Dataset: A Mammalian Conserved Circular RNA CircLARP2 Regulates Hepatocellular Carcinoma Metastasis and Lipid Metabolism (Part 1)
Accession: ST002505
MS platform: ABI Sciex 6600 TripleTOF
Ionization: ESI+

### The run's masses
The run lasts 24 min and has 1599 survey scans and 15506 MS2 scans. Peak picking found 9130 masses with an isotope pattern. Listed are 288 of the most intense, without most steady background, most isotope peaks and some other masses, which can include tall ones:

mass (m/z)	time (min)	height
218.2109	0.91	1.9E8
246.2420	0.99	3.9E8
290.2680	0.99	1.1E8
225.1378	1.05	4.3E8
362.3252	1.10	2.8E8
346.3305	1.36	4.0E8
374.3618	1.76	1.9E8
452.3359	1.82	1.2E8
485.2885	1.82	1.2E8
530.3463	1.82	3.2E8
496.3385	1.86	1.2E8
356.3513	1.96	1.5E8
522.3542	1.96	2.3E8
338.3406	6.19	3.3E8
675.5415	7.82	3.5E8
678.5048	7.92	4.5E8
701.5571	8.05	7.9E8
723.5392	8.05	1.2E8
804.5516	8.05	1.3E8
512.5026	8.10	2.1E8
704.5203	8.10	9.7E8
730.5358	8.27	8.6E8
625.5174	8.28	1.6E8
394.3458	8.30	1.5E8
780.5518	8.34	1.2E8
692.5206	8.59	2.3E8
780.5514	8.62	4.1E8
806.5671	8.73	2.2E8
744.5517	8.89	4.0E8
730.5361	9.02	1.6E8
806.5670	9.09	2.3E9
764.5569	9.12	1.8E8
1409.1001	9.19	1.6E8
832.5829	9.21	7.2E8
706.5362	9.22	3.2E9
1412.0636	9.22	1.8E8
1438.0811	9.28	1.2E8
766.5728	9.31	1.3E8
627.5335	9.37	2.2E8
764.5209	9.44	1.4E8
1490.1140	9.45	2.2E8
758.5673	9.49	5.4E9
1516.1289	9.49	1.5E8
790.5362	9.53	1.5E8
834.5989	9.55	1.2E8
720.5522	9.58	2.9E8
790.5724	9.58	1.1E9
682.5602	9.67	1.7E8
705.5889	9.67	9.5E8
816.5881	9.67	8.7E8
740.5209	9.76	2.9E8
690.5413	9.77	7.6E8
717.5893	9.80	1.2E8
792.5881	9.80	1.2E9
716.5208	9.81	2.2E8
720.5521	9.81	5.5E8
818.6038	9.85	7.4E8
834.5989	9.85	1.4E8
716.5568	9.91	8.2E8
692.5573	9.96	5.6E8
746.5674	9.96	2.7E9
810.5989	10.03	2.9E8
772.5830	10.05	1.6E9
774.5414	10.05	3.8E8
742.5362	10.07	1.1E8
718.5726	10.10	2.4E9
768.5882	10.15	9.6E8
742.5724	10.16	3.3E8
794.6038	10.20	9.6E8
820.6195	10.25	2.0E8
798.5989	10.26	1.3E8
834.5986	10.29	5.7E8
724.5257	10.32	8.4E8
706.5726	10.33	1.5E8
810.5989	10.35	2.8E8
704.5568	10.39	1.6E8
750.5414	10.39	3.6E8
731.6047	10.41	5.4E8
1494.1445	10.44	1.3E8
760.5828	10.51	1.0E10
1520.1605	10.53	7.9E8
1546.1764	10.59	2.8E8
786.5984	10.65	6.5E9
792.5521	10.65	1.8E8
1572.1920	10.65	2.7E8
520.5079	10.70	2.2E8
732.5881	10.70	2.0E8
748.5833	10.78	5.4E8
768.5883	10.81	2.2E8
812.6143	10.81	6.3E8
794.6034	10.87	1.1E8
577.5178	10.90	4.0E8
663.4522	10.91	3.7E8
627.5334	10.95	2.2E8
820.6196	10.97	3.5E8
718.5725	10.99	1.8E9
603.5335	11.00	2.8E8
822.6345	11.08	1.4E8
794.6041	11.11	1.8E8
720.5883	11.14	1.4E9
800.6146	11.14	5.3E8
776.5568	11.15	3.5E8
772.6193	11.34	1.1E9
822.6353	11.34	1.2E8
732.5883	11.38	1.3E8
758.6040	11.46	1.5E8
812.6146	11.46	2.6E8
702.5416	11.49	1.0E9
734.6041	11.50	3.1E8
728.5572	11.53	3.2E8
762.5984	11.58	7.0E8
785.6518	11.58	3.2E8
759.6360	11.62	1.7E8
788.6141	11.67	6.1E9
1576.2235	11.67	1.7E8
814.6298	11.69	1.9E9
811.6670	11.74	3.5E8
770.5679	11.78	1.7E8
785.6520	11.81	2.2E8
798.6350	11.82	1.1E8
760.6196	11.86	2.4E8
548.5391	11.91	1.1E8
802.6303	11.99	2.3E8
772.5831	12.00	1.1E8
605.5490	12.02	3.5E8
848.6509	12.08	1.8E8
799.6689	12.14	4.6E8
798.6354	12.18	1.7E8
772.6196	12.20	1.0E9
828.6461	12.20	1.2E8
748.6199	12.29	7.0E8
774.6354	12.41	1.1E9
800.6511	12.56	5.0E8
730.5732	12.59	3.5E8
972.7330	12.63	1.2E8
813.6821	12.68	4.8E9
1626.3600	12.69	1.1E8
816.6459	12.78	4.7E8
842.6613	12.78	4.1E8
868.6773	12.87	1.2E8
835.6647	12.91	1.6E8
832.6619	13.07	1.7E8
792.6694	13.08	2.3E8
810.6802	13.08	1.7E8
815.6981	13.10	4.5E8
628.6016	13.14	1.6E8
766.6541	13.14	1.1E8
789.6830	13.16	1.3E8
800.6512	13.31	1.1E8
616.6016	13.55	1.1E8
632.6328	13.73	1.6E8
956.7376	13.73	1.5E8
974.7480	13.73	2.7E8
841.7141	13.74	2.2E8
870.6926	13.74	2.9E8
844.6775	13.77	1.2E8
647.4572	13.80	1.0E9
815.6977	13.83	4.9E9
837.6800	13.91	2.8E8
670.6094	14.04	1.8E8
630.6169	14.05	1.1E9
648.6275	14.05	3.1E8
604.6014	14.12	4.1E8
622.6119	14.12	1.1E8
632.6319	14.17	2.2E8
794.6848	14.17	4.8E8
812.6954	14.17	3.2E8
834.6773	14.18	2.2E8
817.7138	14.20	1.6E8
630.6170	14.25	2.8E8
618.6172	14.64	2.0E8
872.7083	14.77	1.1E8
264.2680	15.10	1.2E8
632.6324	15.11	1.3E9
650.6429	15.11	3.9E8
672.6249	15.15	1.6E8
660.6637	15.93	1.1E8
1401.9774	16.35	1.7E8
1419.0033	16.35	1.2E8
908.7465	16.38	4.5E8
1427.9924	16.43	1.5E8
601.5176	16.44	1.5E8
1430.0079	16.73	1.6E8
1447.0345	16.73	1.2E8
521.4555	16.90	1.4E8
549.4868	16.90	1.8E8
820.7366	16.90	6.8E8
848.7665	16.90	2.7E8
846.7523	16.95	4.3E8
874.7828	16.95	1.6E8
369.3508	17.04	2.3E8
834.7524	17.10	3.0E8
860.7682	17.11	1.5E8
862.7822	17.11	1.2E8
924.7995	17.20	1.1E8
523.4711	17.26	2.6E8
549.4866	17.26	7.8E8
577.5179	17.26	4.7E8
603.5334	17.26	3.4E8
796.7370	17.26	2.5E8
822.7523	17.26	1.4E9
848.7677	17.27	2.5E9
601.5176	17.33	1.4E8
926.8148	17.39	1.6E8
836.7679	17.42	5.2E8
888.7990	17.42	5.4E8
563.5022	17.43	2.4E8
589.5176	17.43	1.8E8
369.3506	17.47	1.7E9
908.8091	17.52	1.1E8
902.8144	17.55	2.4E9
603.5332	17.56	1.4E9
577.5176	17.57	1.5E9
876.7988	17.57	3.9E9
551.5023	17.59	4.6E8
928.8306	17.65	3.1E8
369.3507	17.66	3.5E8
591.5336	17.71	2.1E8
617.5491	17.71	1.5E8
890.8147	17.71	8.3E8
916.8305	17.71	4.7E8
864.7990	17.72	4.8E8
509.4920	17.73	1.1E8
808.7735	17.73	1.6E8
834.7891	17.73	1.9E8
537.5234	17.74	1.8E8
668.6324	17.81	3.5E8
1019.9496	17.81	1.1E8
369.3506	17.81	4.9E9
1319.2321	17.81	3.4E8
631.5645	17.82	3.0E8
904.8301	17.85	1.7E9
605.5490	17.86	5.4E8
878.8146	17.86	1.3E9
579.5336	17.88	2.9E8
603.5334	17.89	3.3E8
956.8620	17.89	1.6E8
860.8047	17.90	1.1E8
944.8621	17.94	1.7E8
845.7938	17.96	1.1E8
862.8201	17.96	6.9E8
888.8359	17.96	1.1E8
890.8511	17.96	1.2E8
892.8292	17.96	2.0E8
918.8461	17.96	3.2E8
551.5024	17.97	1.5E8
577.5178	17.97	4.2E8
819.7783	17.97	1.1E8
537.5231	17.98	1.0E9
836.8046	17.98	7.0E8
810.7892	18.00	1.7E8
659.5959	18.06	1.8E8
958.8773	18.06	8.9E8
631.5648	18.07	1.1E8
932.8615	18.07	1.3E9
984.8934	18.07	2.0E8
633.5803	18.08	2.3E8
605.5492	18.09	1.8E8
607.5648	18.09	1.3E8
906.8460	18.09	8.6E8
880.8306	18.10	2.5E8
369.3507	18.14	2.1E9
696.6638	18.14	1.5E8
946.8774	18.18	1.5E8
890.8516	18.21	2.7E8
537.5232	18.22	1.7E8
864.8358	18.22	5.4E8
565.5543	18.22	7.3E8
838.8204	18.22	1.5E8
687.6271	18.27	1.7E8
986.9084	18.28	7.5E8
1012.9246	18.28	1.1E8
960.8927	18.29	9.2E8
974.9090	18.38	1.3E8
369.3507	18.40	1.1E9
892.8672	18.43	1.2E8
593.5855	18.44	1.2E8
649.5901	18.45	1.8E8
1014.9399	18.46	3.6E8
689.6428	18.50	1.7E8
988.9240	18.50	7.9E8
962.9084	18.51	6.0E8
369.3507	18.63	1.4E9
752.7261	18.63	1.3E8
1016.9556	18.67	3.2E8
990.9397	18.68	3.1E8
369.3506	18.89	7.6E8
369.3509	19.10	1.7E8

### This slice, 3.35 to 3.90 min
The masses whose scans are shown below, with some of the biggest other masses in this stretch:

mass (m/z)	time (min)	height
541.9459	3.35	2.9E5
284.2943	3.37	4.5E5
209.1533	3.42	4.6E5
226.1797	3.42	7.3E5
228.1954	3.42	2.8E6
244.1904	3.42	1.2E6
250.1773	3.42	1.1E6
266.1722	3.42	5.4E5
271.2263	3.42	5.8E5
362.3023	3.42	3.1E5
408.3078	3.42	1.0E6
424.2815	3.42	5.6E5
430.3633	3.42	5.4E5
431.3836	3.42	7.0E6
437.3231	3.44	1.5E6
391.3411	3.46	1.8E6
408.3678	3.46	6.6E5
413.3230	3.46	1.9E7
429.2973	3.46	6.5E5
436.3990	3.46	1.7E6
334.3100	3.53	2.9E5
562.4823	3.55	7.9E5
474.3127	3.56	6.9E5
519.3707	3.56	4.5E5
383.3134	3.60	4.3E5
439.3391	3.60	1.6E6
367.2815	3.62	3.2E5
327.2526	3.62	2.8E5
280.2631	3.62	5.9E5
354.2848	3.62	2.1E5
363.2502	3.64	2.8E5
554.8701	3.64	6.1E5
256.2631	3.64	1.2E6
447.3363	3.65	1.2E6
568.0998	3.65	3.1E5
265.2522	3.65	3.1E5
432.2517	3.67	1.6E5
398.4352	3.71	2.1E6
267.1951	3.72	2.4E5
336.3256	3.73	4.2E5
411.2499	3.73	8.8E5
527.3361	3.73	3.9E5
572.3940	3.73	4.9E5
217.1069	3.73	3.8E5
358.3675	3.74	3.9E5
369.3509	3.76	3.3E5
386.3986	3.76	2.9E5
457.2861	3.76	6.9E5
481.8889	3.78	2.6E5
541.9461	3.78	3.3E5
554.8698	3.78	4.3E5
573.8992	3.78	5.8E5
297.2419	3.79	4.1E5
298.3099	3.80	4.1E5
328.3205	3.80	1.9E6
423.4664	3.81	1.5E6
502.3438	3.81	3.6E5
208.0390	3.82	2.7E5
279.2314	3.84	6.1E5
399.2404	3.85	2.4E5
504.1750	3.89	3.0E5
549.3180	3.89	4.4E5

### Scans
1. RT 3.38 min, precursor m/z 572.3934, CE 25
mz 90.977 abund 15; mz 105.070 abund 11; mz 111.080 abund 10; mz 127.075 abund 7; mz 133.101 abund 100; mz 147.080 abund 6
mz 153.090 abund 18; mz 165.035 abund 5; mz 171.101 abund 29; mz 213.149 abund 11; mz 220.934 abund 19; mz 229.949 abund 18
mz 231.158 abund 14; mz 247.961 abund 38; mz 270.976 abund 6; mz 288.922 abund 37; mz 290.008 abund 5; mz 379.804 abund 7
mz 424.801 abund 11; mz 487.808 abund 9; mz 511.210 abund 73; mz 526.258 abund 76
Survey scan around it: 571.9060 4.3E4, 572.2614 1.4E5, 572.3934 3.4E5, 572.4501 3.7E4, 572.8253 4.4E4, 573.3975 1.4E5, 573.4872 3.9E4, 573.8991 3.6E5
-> By mass alone: 171.101 C9H15O3+, 147.080 C10H11O+, 133.101 C10H13+, 127.075 C7H11O2+, 111.080 C7H11O+, 105.070 C8H9+.

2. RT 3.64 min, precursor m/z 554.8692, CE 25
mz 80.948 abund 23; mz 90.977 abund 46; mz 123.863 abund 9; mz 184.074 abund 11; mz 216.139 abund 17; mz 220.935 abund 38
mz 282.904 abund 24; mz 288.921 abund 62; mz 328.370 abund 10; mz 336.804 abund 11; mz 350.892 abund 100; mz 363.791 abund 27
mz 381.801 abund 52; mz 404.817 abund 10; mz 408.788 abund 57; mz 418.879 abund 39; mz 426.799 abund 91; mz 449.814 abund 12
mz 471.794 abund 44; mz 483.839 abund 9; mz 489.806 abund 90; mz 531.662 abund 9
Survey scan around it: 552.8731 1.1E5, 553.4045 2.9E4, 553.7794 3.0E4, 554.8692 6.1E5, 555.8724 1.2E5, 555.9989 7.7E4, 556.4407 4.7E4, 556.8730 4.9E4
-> Likely inorganic or metal-containing ion. Estimated probability 0.80.

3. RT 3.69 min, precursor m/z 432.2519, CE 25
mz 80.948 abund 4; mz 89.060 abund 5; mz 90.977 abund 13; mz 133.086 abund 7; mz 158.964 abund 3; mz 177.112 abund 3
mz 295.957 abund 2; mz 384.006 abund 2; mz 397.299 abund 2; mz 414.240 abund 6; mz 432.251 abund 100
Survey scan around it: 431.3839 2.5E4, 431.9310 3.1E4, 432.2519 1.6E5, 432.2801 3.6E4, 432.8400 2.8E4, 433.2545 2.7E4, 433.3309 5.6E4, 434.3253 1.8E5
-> By mass alone: 133.086 C6H13O3+, 89.060 C4H9O2+.

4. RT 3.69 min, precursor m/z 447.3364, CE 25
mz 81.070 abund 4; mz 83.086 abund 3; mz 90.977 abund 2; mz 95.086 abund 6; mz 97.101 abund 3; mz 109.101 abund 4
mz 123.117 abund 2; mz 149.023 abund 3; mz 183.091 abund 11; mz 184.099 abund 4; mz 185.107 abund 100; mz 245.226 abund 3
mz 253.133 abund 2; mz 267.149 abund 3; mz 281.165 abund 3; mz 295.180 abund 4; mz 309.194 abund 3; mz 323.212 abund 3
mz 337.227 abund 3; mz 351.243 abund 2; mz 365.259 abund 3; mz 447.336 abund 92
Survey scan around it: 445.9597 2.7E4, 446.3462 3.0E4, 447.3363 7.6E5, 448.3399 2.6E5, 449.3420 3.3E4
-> Ion C30H43N2O+, likely [M+H]+ of C30H42N2O; structure open. Estimated probability 0.94. Class: Benzene and substituted derivatives.
Assigned peaks: 447.336 C30H43N2O+ precursor; 185.107 C12H13N2+; 183.091 C12H11N2+; 95.086 C7H11+; 81.070 C6H9+

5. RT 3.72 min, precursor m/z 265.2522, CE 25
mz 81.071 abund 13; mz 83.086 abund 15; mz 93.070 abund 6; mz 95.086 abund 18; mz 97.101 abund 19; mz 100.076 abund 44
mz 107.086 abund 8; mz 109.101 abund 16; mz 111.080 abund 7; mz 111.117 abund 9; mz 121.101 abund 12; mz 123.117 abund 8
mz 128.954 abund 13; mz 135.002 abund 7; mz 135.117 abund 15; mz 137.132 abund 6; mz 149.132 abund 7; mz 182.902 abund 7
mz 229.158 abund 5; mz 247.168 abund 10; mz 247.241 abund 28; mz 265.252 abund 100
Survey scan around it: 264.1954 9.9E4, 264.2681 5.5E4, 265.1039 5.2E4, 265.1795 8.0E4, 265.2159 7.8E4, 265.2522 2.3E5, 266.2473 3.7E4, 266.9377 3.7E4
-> Composition C18H33O+; not identified further. Estimated probability 1.00. The spectrum may be mixed.
Assigned peaks: 265.252 C18H33O+ precursor; 247.241 C18H31+ (loss of H2O); 149.132 C11H17+ (loss of C7H16O); 137.132 C10H17+ (loss of C8H16O); 135.117 C10H15+ (loss of C8H18O); 123.117 C9H15+ (loss of C9H18O); 121.101 C9H13+ (loss of C9H20O); 111.117 C8H15+ (loss of C10H18O); 111.080 C7H11O+ (loss of C11H22); 109.101 C8H13+ (loss of C10H20O); 107.086 C8H11+ (loss of C10H22O); 97.101 C7H13+ (loss of C11H20O); 95.086 C7H11+ (loss of C11H22O); 93.070 C7H9+ (loss of C11H24O); 83.086 C6H11+ (loss of C12H22O); 81.071 C6H9+ (loss of C12H24O)

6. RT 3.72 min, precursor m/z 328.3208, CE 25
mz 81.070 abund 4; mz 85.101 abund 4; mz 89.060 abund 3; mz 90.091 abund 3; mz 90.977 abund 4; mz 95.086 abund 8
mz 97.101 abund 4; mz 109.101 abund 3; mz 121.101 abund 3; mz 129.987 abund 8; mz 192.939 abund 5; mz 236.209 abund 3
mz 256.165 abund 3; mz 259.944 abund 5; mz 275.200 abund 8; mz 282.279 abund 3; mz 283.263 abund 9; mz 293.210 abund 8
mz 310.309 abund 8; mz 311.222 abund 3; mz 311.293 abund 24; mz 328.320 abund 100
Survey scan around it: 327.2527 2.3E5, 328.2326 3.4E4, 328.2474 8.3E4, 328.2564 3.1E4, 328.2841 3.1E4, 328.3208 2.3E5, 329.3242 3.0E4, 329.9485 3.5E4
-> Composition C20H42NO2+; not identified further.

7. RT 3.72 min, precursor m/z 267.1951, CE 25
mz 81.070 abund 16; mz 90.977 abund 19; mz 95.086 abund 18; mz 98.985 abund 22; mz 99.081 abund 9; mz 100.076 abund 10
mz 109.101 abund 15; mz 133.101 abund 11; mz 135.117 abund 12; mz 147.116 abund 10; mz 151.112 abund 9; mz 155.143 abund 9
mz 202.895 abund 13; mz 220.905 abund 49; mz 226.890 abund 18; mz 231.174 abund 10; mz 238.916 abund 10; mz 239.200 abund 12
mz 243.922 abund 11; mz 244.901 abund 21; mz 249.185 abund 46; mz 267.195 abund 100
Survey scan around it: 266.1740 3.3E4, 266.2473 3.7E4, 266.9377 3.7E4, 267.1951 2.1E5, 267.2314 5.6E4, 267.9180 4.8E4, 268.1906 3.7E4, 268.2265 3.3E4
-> Composition C16H27O3+; not identified further. Estimated probability 0.94.
Assigned peaks: 267.195 C16H27O3+ precursor; 249.185 C16H25O2+ (loss of H2O); 239.200 C15H27O2+ (loss of CO); 231.174 C16H23O+ (loss of 2 H2O); 155.143 C10H19O+ (loss of C6H8O2); 151.112 C10H15O+ (loss of C6H12O2); 147.116 C11H15+ (loss of C5H12O3); 135.117 C10H15+ (loss of C6H12O3); 133.101 C10H13+ (loss of C6H14O3); 109.101 C8H13+ (loss of C8H14O3); 99.081 C6H11O+ (loss of C10H16O2); 95.086 C7H11+ (loss of C9H16O3); 81.070 C6H9+ (loss of C10H18O3)

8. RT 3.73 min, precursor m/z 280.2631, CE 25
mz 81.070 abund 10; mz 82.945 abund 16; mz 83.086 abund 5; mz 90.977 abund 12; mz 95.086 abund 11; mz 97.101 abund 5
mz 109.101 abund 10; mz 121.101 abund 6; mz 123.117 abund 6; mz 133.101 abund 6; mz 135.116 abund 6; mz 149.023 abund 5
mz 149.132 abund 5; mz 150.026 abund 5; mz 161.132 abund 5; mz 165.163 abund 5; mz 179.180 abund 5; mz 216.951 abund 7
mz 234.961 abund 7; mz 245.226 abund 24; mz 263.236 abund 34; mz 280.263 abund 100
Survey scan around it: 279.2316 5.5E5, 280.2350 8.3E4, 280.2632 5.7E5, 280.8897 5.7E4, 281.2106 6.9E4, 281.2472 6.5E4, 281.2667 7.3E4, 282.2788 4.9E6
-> Probably FA 18:2 amide, C18H33NO, as [M+H]+. Estimated probability 0.76.
Assigned peaks: 280.263 C18H34NO+ precursor; 263.236 C18H31O+ (loss of NH3); 245.226 C18H29+ (loss of H2O + NH3); 179.180 C13H23+ (loss of C5H11NO); 165.163 C12H21+ (loss of C6H13NO); 149.132 C11H17+ (loss of C7H17NO); 135.116 C10H15+ (loss of C8H19NO); 133.101 C10H13+; 123.117 C9H15+ (loss of C9H19NO); 121.101 C9H13+ (loss of C9H21NO); 109.101 C8H13+ (loss of C10H21NO); 97.101 C7H13+ (loss of C11H21NO); 95.086 C7H11+ (loss of C11H23NO); 83.086 C6H11+ (loss of C12H23NO); 81.070 C6H9+ (loss of C12H25NO)

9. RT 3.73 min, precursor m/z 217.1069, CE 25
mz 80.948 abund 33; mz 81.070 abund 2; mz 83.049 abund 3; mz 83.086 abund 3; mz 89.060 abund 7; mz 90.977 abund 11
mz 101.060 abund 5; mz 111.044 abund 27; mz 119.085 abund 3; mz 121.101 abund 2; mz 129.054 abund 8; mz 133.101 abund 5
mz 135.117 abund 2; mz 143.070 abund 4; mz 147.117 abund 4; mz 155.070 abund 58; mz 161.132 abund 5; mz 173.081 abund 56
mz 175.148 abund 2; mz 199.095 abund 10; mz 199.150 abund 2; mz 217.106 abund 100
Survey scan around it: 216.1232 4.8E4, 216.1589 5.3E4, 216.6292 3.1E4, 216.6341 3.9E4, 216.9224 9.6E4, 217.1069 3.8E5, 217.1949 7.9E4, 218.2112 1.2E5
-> Ion C10H17O5+, likely [M+H]+ of C10H16O5; structure open. Estimated probability 0.79.
Assigned peaks: 217.106 C10H17O5+ precursor; 173.081 C8H13O4+ (loss of C2H4O); 155.070 C8H11O3+ (loss of C2H6O2); 143.070 C7H11O3+ (loss of C3H6O2); 129.054 C6H9O3+ (loss of C4H8O2); 121.101 C9H13+ (loss of CH4O5); 119.085 C9H11+; 111.044 C6H7O2+ (loss of C4H10O3); 101.060 C5H9O2+ (loss of C5H8O3); 89.060 C4H9O2+ (loss of C6H8O3); 83.086 C6H11+ (loss of C4H6O5); 83.049 C5H7O+ (loss of C5H10O4)
Candidates, with the chance of each: 29% Lactone G (AA-DEG), O=C1CCCCC(=O)OCCOCCO1 as [M+H]+; 5% bis(2-hydroxyethyl) hexanedioate, O=C(CCCCC(=O)OCCO)OCCO as [M+H-H2O]+; 66% not listed

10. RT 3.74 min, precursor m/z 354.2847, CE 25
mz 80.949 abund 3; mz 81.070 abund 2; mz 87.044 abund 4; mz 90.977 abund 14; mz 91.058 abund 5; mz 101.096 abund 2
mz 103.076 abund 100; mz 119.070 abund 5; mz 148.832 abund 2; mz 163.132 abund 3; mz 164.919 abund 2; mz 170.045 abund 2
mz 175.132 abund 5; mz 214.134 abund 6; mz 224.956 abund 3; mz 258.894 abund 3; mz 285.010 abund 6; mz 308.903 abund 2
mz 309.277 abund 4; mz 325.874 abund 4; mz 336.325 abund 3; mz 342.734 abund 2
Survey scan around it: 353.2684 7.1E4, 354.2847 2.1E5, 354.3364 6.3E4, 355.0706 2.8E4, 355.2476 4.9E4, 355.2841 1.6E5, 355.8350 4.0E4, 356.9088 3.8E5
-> Ion formula probably C17H40NO6+. Estimated probability 0.67.
Assigned peaks: 119.070 C5H11O3+; 103.076 C5H11O2+; 87.044 C4H7O2+
Candidates for C17H36O6 [M+NH4]+, with the chance of each: 33% CCCCOCCOCCOCOCCOCCOCCCC; 67% not listed

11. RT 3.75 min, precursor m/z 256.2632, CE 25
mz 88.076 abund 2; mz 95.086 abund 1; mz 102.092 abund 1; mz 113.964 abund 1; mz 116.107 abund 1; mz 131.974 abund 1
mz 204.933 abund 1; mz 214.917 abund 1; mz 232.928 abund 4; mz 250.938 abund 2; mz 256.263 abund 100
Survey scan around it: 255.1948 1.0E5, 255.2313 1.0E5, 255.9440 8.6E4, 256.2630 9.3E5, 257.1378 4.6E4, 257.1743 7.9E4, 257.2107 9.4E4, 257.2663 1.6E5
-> Ion formula probably C16H34NO+. This spectrum alone may not be enough to confirm it.

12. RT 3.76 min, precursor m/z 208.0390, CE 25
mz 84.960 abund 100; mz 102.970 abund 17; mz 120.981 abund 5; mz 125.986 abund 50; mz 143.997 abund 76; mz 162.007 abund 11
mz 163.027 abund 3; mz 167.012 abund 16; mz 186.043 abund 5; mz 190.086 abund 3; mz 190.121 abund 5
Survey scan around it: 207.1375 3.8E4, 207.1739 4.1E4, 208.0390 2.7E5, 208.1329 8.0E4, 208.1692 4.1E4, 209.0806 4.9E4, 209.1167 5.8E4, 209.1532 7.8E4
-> Reads as calcium adduct ion (CaC7H10N3O2+). Estimated probability 0.80.

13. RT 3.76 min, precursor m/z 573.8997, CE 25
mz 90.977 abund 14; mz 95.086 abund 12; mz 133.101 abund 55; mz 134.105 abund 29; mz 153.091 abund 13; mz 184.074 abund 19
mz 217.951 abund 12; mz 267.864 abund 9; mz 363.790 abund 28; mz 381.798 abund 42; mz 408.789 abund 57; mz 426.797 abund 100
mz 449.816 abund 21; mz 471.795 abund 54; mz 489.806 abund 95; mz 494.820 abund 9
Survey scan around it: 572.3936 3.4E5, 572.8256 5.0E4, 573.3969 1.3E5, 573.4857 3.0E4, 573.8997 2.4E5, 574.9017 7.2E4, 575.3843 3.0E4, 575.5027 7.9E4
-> Likely inorganic or metal-containing ion. Estimated probability 0.80.

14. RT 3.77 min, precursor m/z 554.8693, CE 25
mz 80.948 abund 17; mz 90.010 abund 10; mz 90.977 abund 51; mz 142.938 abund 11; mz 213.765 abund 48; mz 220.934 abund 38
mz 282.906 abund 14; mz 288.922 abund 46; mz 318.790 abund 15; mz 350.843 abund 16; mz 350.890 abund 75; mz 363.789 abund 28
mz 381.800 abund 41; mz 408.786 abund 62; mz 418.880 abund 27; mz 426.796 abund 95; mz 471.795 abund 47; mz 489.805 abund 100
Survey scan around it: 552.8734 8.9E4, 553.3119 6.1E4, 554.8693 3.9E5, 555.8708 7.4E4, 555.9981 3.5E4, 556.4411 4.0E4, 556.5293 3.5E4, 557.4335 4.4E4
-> Likely inorganic or metal-containing ion. Estimated probability 0.80.

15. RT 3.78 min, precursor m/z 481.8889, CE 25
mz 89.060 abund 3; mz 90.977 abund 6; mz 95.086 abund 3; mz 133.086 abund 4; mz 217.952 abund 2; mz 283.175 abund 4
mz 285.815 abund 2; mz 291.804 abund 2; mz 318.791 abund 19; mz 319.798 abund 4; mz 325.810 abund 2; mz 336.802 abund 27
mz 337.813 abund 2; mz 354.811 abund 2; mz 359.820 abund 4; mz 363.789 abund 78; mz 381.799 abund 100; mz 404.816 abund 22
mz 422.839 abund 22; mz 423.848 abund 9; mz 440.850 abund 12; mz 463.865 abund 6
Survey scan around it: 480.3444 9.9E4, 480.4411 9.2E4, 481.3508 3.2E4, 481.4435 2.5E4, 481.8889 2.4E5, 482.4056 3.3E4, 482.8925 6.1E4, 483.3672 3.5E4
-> Likely inorganic or metal-containing ion. Estimated probability 0.80.

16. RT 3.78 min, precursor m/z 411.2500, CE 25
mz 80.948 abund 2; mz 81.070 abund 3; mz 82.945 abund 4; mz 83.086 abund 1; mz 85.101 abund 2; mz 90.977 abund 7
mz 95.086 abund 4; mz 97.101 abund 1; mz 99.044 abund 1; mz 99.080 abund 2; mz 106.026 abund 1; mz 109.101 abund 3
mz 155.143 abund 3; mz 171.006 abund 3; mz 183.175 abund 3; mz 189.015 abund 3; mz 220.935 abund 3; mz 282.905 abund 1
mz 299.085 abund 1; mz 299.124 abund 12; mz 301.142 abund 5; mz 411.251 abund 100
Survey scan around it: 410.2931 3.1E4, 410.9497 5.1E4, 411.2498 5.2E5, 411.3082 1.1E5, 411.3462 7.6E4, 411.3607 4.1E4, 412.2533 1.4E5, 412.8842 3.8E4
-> Ion C24H36NaO4+, likely [M+Na]+ of C24H36O4; structure open. Estimated probability 0.74.
Assigned peaks: 411.251 C24H36NaO4+ precursor; 301.142 C16H22NaO4+ (loss of C8H14); 189.015 C8H6NaO4+; 183.175 C12H23O+; 155.143 C10H19O+; 109.101 C8H13+; 99.080 C6H11O+; 99.044 C5H7O2+; 97.101 C7H13+; 95.086 C7H11+; 85.101 C6H13+; 83.086 C6H11+; 81.070 C6H9+
Candidates for C24H36O4 [M+Na]+, with the chance of each: 41% 2-O-(2-cyclohexylethyl) 1-O-octyl benzene-1,2-dicarboxylate, CCCCCCCCOC(=O)c1ccccc1C(=O)OCCC1CCCCC1; 4% CCCCC(CC)COC(=O)c1ccccc1C(=O)OCCC1CCCCC1; 55% not listed

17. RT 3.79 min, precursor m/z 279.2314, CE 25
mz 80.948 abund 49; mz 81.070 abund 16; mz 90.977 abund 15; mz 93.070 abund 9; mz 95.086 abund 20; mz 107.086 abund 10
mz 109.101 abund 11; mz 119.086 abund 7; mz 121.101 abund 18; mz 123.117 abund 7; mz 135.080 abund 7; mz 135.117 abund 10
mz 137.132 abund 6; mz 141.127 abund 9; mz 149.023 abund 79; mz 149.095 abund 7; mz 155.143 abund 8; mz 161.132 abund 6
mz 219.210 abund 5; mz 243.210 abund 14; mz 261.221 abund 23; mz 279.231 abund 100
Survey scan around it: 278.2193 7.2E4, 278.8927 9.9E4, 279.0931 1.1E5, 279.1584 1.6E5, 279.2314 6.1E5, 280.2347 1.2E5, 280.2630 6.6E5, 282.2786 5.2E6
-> Composition C18H31O2+; not identified further.

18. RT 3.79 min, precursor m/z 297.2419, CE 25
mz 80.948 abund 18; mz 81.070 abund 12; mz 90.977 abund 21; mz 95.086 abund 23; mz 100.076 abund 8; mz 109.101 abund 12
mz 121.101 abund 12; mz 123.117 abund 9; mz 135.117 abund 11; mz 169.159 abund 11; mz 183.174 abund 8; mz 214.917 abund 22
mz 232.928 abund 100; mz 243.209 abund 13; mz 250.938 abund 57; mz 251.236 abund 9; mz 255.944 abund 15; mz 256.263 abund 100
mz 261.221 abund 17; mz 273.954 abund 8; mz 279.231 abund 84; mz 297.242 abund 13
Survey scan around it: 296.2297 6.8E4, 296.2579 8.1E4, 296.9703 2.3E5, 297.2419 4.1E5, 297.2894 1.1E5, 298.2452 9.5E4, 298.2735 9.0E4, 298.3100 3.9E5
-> Composition C18H33O3+; not identified further. Some main peaks are unassigned, so the spectrum may be mixed. The spectrum may be mixed.

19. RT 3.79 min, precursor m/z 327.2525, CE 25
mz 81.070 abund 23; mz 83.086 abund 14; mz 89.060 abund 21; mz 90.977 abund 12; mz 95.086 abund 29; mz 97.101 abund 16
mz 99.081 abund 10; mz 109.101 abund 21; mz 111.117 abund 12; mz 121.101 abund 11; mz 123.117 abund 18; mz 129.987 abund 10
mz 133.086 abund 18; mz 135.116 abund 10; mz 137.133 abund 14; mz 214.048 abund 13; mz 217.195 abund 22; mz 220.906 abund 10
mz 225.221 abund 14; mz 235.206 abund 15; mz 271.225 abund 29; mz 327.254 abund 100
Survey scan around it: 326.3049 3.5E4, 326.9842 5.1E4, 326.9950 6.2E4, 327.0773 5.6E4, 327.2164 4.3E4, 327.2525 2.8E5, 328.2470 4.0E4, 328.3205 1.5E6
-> Composition C19H35O4+; not identified further. This scan alone may not settle the call. Estimated probability 0.95.
Assigned peaks: 327.254 C19H35O4+ precursor; 235.206 C16H27O+ (loss of C3H8O3); 225.221 C15H29O+ (loss of C4H6O3); 217.195 C16H25+; 137.133 C10H17+ (loss of C9H18O4); 135.116 C10H15+ (loss of C9H20O4); 123.117 C9H15+; 121.101 C9H13+; 111.117 C8H15+; 109.101 C8H13+; 99.081 C6H11O+; 97.101 C7H13+; 95.086 C7H11+; 83.086 C6H11+; 81.070 C6H9+

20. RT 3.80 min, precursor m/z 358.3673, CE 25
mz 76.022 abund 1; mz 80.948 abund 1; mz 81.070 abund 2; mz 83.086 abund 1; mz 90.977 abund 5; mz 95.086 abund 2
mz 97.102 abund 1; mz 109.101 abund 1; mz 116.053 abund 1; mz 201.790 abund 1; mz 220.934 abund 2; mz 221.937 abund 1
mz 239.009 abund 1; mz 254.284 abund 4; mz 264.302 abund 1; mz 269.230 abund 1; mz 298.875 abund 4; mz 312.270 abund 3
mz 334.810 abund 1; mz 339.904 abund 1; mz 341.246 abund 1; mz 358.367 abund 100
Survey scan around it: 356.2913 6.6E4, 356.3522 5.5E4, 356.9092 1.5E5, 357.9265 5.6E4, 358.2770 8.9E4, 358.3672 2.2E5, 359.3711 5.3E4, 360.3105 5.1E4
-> Ion formula probably C22H48NO2+. This spectrum alone may not be enough to confirm it.

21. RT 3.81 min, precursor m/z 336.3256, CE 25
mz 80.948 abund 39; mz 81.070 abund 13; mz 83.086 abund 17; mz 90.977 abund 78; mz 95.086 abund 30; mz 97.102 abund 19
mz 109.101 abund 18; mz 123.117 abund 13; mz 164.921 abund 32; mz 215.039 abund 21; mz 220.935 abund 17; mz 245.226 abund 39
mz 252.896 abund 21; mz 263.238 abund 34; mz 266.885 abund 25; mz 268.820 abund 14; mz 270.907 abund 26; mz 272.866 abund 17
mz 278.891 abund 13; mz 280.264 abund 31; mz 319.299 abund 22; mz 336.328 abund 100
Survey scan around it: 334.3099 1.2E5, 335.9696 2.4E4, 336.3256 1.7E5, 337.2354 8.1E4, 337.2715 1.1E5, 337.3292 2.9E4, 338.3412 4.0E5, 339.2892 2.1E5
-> Ion formula probably C22H42NO+. This scan alone may not settle the call. Some main peaks are unassigned, so the spectrum may be mixed.

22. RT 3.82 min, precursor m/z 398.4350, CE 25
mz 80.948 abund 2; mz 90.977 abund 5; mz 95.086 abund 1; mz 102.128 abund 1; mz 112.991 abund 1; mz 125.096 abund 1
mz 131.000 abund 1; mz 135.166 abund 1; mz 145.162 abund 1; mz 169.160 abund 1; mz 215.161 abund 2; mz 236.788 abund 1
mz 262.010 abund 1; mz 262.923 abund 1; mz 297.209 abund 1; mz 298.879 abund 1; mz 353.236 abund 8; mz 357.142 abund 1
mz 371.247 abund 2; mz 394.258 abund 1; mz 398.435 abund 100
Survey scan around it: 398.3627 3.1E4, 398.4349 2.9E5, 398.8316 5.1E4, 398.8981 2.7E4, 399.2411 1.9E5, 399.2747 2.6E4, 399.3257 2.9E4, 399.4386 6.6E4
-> By mass alone: 125.096 C8H13O+, 102.128 C6H16N+, 95.086 C7H11+.

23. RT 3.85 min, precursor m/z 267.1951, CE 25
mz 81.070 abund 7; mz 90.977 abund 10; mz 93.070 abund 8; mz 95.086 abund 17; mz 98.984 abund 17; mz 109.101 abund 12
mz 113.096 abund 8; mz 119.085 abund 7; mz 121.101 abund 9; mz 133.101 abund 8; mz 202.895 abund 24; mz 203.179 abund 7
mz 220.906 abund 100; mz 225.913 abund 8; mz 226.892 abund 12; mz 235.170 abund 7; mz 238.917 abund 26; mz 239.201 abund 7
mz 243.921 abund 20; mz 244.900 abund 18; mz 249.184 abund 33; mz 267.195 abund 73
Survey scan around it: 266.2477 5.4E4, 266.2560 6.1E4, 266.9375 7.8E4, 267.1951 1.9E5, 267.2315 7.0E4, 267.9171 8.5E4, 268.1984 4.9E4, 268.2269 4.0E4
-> Ion formula probably C16H27O3+. This scan alone may not settle the call. Some main peaks are unassigned, so the spectrum may be mixed.

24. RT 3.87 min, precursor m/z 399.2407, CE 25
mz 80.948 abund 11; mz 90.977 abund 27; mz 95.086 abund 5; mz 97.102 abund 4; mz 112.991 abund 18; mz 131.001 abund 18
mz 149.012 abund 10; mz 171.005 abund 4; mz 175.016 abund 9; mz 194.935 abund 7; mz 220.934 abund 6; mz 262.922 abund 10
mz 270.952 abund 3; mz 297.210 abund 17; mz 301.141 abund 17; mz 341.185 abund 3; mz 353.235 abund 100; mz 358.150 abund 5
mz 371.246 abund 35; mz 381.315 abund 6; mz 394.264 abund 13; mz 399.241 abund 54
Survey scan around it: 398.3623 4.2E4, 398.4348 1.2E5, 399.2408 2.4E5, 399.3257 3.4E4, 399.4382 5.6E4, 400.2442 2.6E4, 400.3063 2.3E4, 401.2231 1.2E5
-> Losses from the precursor: CO to 371.246, CH2O2 to 353.235.

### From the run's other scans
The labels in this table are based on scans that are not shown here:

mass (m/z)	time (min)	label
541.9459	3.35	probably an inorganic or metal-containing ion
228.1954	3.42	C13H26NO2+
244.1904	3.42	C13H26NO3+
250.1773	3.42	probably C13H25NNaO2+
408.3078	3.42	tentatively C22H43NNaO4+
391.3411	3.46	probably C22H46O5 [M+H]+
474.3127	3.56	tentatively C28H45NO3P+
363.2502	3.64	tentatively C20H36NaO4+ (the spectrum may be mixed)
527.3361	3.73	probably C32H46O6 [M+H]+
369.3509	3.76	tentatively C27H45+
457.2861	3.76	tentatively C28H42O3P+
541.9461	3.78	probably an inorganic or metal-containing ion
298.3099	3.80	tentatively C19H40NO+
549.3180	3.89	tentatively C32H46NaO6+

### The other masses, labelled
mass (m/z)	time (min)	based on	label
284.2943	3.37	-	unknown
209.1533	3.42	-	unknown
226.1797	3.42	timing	probably [M+H-H2O]+ of the molecule that gives 244.1904 (C13H25NO3)
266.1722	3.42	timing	probably [M+Na]+ of the molecule that gives 244.1904 (C13H25NO3)
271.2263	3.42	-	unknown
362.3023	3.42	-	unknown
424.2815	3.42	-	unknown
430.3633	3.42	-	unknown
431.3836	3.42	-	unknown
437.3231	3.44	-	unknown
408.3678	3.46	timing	probably [M+NH4]+ of the molecule that gives 391.3411 (C22H46O5)
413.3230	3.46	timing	probably [M+Na]+ of the molecule that gives 391.3411 (C22H46O5)
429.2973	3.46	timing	probably [M+K]+ of the molecule that gives 391.3411 (C22H46O5)
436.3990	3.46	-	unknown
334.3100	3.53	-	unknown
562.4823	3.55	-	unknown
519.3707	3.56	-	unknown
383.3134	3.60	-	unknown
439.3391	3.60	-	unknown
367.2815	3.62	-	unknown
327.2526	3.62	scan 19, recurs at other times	probably C19H35O4+ (perhaps background, or a peak's tail)
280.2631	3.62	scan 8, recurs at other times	likely FA 18:2 amide, C18H33NO [M+H]+ (perhaps background, or a peak's tail)
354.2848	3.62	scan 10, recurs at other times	tentatively C17H40NO6+ (perhaps background, or a peak's tail)
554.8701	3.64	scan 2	probably an inorganic or metal-containing ion
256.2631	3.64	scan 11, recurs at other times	tentatively C16H34NO+ (perhaps background, or a peak's tail)
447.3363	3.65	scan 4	probably C30H42N2O [M+H]+
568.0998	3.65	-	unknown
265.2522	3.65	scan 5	C18H33O+ (the spectrum may be mixed)
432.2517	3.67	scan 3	unknown
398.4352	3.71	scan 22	unknown
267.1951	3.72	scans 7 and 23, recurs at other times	C16H27O3+ (perhaps background, or a peak's tail)
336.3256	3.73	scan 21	tentatively C22H42NO+ (the spectrum may be mixed)
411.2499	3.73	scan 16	probably C24H36O4 [M+Na]+
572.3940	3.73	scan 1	unknown
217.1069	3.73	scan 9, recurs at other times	probably C10H16O5 [M+H]+ (perhaps background, or a peak's tail)
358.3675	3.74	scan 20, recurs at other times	tentatively C22H48NO2+ (perhaps background, or a peak's tail)
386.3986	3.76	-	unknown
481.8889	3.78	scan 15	probably an inorganic or metal-containing ion
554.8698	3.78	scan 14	probably an inorganic or metal-containing ion
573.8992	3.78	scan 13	probably an inorganic or metal-containing ion
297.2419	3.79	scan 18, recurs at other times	probably C18H33O3+ (the spectrum may be mixed) (perhaps background, or a peak's tail)
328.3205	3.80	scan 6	probably C20H42NO2+
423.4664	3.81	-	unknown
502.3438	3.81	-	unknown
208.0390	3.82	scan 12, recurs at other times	probably a calcium adduct ion (perhaps background, or a peak's tail)
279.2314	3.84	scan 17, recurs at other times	probably C18H31O2+ (perhaps background, or a peak's tail)
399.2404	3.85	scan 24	unknown
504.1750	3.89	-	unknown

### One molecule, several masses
- At 3.42 min, 3 masses probably come from one molecule, C13H25NO3: 244.1904 [M+H]+, 266.1722 [M+Na]+ and 226.1797 [M+H-H2O]+.
- At 3.46 min, 4 masses probably come from one molecule, C22H46O5: 391.3411 [M+H]+, 413.3230 [M+Na]+, 408.3678 [M+NH4]+ and 429.2973 [M+K]+.